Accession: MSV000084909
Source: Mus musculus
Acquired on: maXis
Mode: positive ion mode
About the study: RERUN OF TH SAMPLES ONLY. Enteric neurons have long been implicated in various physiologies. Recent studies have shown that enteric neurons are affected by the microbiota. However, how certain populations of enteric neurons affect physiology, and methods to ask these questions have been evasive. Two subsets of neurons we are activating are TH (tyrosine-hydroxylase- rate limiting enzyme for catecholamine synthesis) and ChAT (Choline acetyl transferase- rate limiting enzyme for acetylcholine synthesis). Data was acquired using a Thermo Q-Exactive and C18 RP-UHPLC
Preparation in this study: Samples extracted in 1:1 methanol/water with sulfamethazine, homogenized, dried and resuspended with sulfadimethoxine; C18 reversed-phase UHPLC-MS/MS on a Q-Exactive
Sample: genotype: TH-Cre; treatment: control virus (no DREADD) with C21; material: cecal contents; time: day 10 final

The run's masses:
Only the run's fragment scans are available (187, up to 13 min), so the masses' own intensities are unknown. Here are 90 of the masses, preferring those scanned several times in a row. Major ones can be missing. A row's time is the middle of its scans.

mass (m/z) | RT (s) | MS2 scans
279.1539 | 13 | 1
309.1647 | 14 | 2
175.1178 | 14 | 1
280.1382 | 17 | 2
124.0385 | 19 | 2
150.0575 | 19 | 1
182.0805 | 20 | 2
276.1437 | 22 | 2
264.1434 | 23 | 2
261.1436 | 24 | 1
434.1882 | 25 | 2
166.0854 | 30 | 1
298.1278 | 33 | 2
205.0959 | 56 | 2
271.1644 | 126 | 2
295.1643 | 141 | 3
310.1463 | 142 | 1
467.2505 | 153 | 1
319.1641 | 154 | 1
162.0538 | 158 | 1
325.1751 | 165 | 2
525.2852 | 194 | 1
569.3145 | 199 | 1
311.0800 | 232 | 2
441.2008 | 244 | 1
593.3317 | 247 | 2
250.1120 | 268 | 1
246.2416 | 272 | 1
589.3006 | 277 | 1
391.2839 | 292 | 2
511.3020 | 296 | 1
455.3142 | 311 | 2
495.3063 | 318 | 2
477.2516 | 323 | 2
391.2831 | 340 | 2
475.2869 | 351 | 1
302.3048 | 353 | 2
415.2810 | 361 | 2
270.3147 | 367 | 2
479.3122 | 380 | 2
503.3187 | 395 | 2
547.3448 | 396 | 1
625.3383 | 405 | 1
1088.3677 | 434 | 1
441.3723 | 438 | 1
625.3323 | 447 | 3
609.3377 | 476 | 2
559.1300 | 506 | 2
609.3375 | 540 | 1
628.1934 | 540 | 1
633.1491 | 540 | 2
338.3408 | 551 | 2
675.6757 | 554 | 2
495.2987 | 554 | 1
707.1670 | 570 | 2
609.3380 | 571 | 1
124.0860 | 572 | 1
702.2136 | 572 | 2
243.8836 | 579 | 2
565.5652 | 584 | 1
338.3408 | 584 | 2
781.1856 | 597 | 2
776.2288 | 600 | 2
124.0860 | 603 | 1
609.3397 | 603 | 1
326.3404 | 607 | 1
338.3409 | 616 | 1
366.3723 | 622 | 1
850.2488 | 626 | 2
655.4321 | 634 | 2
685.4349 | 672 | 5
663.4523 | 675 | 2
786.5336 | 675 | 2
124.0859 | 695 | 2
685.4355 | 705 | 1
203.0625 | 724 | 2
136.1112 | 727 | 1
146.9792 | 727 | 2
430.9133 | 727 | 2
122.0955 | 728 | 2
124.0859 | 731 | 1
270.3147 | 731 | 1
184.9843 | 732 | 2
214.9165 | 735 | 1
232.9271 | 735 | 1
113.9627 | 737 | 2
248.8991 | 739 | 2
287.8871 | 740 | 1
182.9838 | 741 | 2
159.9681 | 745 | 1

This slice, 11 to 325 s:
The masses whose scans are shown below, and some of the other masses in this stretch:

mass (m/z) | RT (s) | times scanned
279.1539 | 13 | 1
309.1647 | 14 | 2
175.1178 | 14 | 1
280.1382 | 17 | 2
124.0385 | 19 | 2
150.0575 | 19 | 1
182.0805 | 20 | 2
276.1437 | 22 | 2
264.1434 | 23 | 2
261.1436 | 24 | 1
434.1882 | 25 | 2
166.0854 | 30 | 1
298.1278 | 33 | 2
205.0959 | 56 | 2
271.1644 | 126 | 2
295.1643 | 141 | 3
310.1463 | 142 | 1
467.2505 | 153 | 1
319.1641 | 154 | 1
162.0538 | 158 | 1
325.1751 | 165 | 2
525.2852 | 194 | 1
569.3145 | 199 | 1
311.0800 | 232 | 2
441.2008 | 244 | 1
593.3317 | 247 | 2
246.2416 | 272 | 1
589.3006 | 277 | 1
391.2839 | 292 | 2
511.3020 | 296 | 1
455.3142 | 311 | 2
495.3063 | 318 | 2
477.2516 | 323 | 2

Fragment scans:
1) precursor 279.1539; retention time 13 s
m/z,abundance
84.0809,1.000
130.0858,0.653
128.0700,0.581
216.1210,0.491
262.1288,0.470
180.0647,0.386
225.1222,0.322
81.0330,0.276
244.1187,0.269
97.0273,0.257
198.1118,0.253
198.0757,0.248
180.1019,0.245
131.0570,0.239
Ion C11H23N2O6+, likely [M+H]+ of C11H22N2O6; structure open. Likely class: Carboxylic acids and derivatives.
Ranked candidates for C11H22N2O6 [M+H]+:
0.35 NC(CCCCNCC(=O)C(O)C(O)CO)C(=O)O
0.11 NC(CCCCNCC1(O)OCC(O)C1O)C(=O)O
0.54 none of these
Peaks:
81.0330 C5H5O+
84.0809 C5H10N+
97.0273 C5H5O2+
128.0700 C6H10NO2+
130.0858 C6H12NO2+
180.0647 C9H10NO3+
180.1019 C10H14NO2+
198.0757 C9H12NO4+
198.1118 C10H16NO3+
216.1210 C10H18NO4+ (CH5NO2 lost)
225.1222 C11H17N2O3+ (3 H2O lost)
244.1187 C11H18NO5+ (H2O + NH3 lost)
262.1288 C11H20NO6+ (NH3 lost)

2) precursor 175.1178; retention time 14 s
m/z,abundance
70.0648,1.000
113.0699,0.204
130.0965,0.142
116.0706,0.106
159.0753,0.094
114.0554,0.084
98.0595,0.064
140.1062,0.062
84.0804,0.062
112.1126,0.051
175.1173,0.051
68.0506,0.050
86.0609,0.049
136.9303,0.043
Likely Arginine, NC(N)=NCCCC(N)C(=O)O (C6H14N4O2, [M+H]+). Likely class: Carboxylic acids and derivatives.
Ranked candidates for C6H14N4O2 [M+H]+:
0.79 Arginine, NC(N)=NCCCC(N)C(=O)O
0.21 none of these
Peaks:
70.0648 C4H8N+
84.0804 C5H10N+ (CH5N3O2 lost)
86.0609 C4H8NO+ (C2H7N3O lost)
98.0595 C5H8NO+ (CH7N3O lost)
113.0699 C5H9N2O+ (CH6N2O lost)
114.0554 C5H8NO2+ (CH7N3 lost)
116.0706 C5H10NO2+ (CH5N3 lost)
130.0965 C5H12N3O+ (CH3NO lost)
175.1173 precursor

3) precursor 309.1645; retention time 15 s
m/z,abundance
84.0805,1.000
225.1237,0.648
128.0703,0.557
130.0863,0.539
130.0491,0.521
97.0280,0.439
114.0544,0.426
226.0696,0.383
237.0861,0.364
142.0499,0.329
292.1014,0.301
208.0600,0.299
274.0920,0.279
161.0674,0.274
Tentatively fructosyl-lysine, NC(CCCCNCC(=O)C(O)C(O)C(O)CO)C(=O)O (C12H24N2O7, [M+H]+).
Ranked candidates for C12H24N2O7 [M+H]+:
0.58 fructosyl-lysine, NC(CCCCNCC(=O)C(O)C(O)C(O)CO)C(=O)O
0.42 none of these
Peaks:
84.0805 C5H10N+
97.0280 C5H5O2+
114.0544 C5H8NO2+
128.0703 C6H10NO2+
130.0491 C5H8NO3+
130.0863 C6H12NO2+
142.0499 C6H8NO3+
225.1237 C11H17N2O3+

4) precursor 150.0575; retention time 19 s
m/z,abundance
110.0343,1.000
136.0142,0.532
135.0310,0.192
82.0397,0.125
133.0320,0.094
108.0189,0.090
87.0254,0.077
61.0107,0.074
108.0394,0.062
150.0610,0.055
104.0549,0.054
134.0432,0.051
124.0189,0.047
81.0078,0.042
Tentative composition C5H12NO2S+. Some main peaks are unassigned, so the spectrum may be mixed.

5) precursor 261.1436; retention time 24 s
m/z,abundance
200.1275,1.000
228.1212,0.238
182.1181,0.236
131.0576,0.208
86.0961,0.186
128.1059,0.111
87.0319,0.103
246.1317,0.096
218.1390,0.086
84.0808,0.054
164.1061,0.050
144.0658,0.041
Tentative composition C11H21N2O5+.
Peaks:
84.0808 C5H10N+
86.0961 C5H12N+
128.1059 C7H14NO+
144.0658 C6H10NO3+
164.1061 C10H14NO+
182.1181 C10H16NO2+ (CH5NO3 lost)
200.1275 C10H18NO3+ (CH3NO2 lost)
218.1390 C10H20NO4+ (HNCO lost)

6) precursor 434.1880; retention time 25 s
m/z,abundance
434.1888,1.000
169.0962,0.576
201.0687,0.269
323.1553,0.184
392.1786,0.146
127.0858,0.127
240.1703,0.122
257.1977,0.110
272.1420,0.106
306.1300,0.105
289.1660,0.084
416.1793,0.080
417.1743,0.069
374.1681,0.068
Ion C17H32N5O4S2+, likely [M+H]+ of C17H31N5O4S2; structure open. Likely class: Carboxylic acids and derivatives.
Peaks:
127.0858 C6H11N2O+
169.0962 C8H13N2O2+
240.1703 C12H22N3O2+
272.1420 C12H22N3O2S+
306.1300 C12H24N3O2S2+
323.1553 C12H27N4O2S2+
374.1681 C15H28N5O2S2+ (C2H4O2 lost)
392.1786 C15H30N5O3S2+ (C2H2O lost)
416.1793 C17H30N5O3S2+ (H2O lost)
434.1888 precursor

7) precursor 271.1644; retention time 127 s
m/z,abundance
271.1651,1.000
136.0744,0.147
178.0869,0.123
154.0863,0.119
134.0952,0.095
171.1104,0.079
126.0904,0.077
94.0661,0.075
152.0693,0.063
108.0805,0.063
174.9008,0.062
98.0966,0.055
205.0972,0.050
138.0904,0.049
Tentative composition C13H23N2O4+.
Peaks:
98.0966 C6H12N+
108.0805 C7H10N+
126.0904 C7H12NO+
134.0952 C9H12N+
136.0744 C8H10NO+
138.0904 C8H12NO+
152.0693 C8H10NO2+
154.0863 C8H12NO2+
205.0972 C11H13N2O2+
271.1651 precursor

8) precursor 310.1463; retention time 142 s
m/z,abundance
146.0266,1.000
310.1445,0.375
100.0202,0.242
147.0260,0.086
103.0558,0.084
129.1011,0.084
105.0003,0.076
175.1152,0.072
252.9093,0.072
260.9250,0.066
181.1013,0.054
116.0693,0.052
Ranked ion formulas (unconfirmed): C16H24NO3S+, score 0.68. The first would be C16H23NO3S as [M+H]+. If C16H24NO3S+: assigned product ions: 181.1013 C14H13+, 175.1152 C9H19OS+, 147.0260 C9H7S+, 146.0266 C5H8NO2S+, 116.0693 C5H10NO2+, 105.0003 C3H5O2S+, 100.0202 C4H6NS+.

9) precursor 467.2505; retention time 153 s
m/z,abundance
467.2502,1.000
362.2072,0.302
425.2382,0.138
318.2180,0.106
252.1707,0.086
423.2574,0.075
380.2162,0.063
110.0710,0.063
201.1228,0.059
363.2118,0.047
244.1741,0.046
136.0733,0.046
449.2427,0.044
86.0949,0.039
Ion C22H35N4O7+, likely [M+H]+ of C22H34N4O7; structure open. Likely class: Carboxylic acids and derivatives. This scan alone may not settle the call.
Ranked candidates for C22H34N4O7 [M+H]+:
0.22 CC(=O)NC(CCCCN=c1ccn(CCCCC(NC(C)=O)C(=O)O)c(C)c1O)C(=O)O
0.78 none of these
Peaks:
86.0949 C5H12N+
110.0710 C5H8N3+
201.1228 C9H17N2O3+
362.2072 C19H28N3O4+
380.2162 C19H30N3O5+ (C3H5NO2 lost)
423.2574 C21H35N4O5+ (CO2 lost)
425.2382 C20H33N4O6+ (C2H2O lost)
467.2502 precursor

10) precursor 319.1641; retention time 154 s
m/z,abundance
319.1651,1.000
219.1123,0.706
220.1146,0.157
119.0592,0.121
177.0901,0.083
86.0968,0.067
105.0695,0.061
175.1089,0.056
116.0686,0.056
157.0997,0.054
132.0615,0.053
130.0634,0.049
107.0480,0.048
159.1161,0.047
Tentative composition C17H23N2O4+. This scan alone may not settle the call.
Peaks:
86.0968 C5H12N+
105.0695 C8H9+
107.0480 C7H7O+
119.0592 C7H7N2+
130.0634 C9H8N+
157.0997 C12H13+
159.1161 C12H15+
177.0901 C11H13O2+
219.1123 C12H15N2O2+
319.1651 precursor

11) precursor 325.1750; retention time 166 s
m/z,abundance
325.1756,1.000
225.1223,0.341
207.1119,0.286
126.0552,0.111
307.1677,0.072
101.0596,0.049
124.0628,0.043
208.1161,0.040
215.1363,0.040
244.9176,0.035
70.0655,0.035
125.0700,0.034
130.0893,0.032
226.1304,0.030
Ion C16H25N2O5+, likely [M+H]+ of C16H24N2O5; structure open. This scan alone may not settle the call.
Peaks:
70.0655 C4H8N+
101.0596 C5H9O2+
124.0628 C6H8N2O+•
125.0700 C6H9N2O+
126.0552 C6H8NO2+
207.1119 C11H15N2O2+
225.1223 C11H17N2O3+
325.1756 precursor

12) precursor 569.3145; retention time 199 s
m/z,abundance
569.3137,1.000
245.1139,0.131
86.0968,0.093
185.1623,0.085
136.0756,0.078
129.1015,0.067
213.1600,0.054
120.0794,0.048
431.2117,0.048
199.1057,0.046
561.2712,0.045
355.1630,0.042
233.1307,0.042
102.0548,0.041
By mass alone: 102.0548 C4H8NO2+, 86.0968 C5H12N+.

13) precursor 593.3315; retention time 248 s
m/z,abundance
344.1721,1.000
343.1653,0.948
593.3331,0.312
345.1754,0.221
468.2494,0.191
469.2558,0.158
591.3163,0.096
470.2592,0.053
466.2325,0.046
Ion C33H45N4O6+, likely [M+H]+ of C33H44N4O6; structure open. Likely class: Tetrapyrroles and derivatives.
Ranked candidates for C33H44N4O6 [M+H]+:
0.12 CCC1=C(C)C(=O)NC1CC1=NC(=Cc2[nH]c(CC3NC(=O)C(CC)C3C)c(C)c2CCC(=O)O)C(CCC(=O)O)=C1C (in silico)
0.04 CCC=C(C)C(Cc1[nH]c(C=C2N=C(CC3NC(=O)C(C)=C3CC)C(C)=C2CCC(=O)O)c(CCC(=O)O)c1C)NC=O
0.84 none of these
Peaks:
469.2558 C28H37O6+
593.3331 precursor

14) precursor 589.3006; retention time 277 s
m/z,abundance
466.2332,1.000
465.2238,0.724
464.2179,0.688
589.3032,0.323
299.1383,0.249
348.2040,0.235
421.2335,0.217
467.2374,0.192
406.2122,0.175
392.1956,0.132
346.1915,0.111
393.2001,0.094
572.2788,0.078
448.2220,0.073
Ion C33H41N4O6+, likely [M+H]+ of C33H40N4O6; structure open.
Ranked candidates for C33H40N4O6 [M+H]+:
0.13 CC=C1C(=CC2=NC(=Cc3[nH]c(CC4NC(=O)C(CC)=C4C)c(C)c3CCC(=O)O)C(CCC(=O)O)=C2C)NC(=O)C1C (in silico)
0.87 none of these
Peaks:
299.1383 C17H19N2O3+
348.2040 C22H26N3O+
392.1956 C23H26N3O3+
393.2001 C20H29N2O6+
465.2238 C28H33O6+
589.3032 precursor

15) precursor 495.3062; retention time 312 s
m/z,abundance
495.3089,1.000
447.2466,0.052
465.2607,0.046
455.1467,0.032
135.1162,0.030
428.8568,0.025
Ion C29H44NaO5+, likely [M+Na]+ of C29H44O5; structure open. Another ion of the same compound would help confirm this.
Peaks:
135.1162 C10H15+
465.2607 C27H38NaO5+ (C2H6 lost)
495.3089 precursor

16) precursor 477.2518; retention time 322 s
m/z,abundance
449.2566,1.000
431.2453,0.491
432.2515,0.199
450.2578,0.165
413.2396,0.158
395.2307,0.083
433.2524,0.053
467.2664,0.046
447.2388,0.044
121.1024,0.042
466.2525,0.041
Mass differences fit CO to 449.2566, CH2O2 to 431.2453.

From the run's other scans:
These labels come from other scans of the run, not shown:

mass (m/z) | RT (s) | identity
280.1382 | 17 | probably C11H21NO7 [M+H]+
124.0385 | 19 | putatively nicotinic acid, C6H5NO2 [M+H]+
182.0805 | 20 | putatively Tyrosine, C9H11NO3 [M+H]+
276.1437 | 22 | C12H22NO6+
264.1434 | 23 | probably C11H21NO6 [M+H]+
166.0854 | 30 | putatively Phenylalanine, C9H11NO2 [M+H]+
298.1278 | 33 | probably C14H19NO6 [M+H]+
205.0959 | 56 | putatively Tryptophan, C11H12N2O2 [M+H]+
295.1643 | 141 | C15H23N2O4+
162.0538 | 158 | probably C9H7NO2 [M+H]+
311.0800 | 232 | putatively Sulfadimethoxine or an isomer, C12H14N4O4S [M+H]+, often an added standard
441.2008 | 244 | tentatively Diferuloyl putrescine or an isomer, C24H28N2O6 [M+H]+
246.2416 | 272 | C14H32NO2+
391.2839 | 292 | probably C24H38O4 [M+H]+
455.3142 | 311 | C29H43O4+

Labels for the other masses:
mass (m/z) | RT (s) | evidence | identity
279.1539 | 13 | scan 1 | probably C11H22N2O6 [M+H]+
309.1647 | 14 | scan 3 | tentatively fructosyl-lysine, C12H24N2O7 [M+H]+
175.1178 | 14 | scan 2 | likely Arginine, C6H14N4O2 [M+H]+
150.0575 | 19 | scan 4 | tentatively C5H12NO2S+ (the spectrum may be mixed)
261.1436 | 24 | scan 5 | tentatively C11H21N2O5+
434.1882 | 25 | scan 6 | probably C17H31N5O4S2 [M+H]+
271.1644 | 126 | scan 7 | tentatively C13H23N2O4+
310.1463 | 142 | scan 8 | unknown
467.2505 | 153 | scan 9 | probably C22H34N4O7 [M+H]+
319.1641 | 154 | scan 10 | tentatively C17H23N2O4+
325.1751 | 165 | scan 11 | probably C16H24N2O5 [M+H]+
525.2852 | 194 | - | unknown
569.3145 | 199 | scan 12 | unknown
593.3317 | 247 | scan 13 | probably C33H44N4O6 [M+H]+
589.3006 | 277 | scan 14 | probably C33H40N4O6 [M+H]+
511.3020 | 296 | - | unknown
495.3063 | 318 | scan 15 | probably C29H44O5 [M+Na]+
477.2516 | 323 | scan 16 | unknown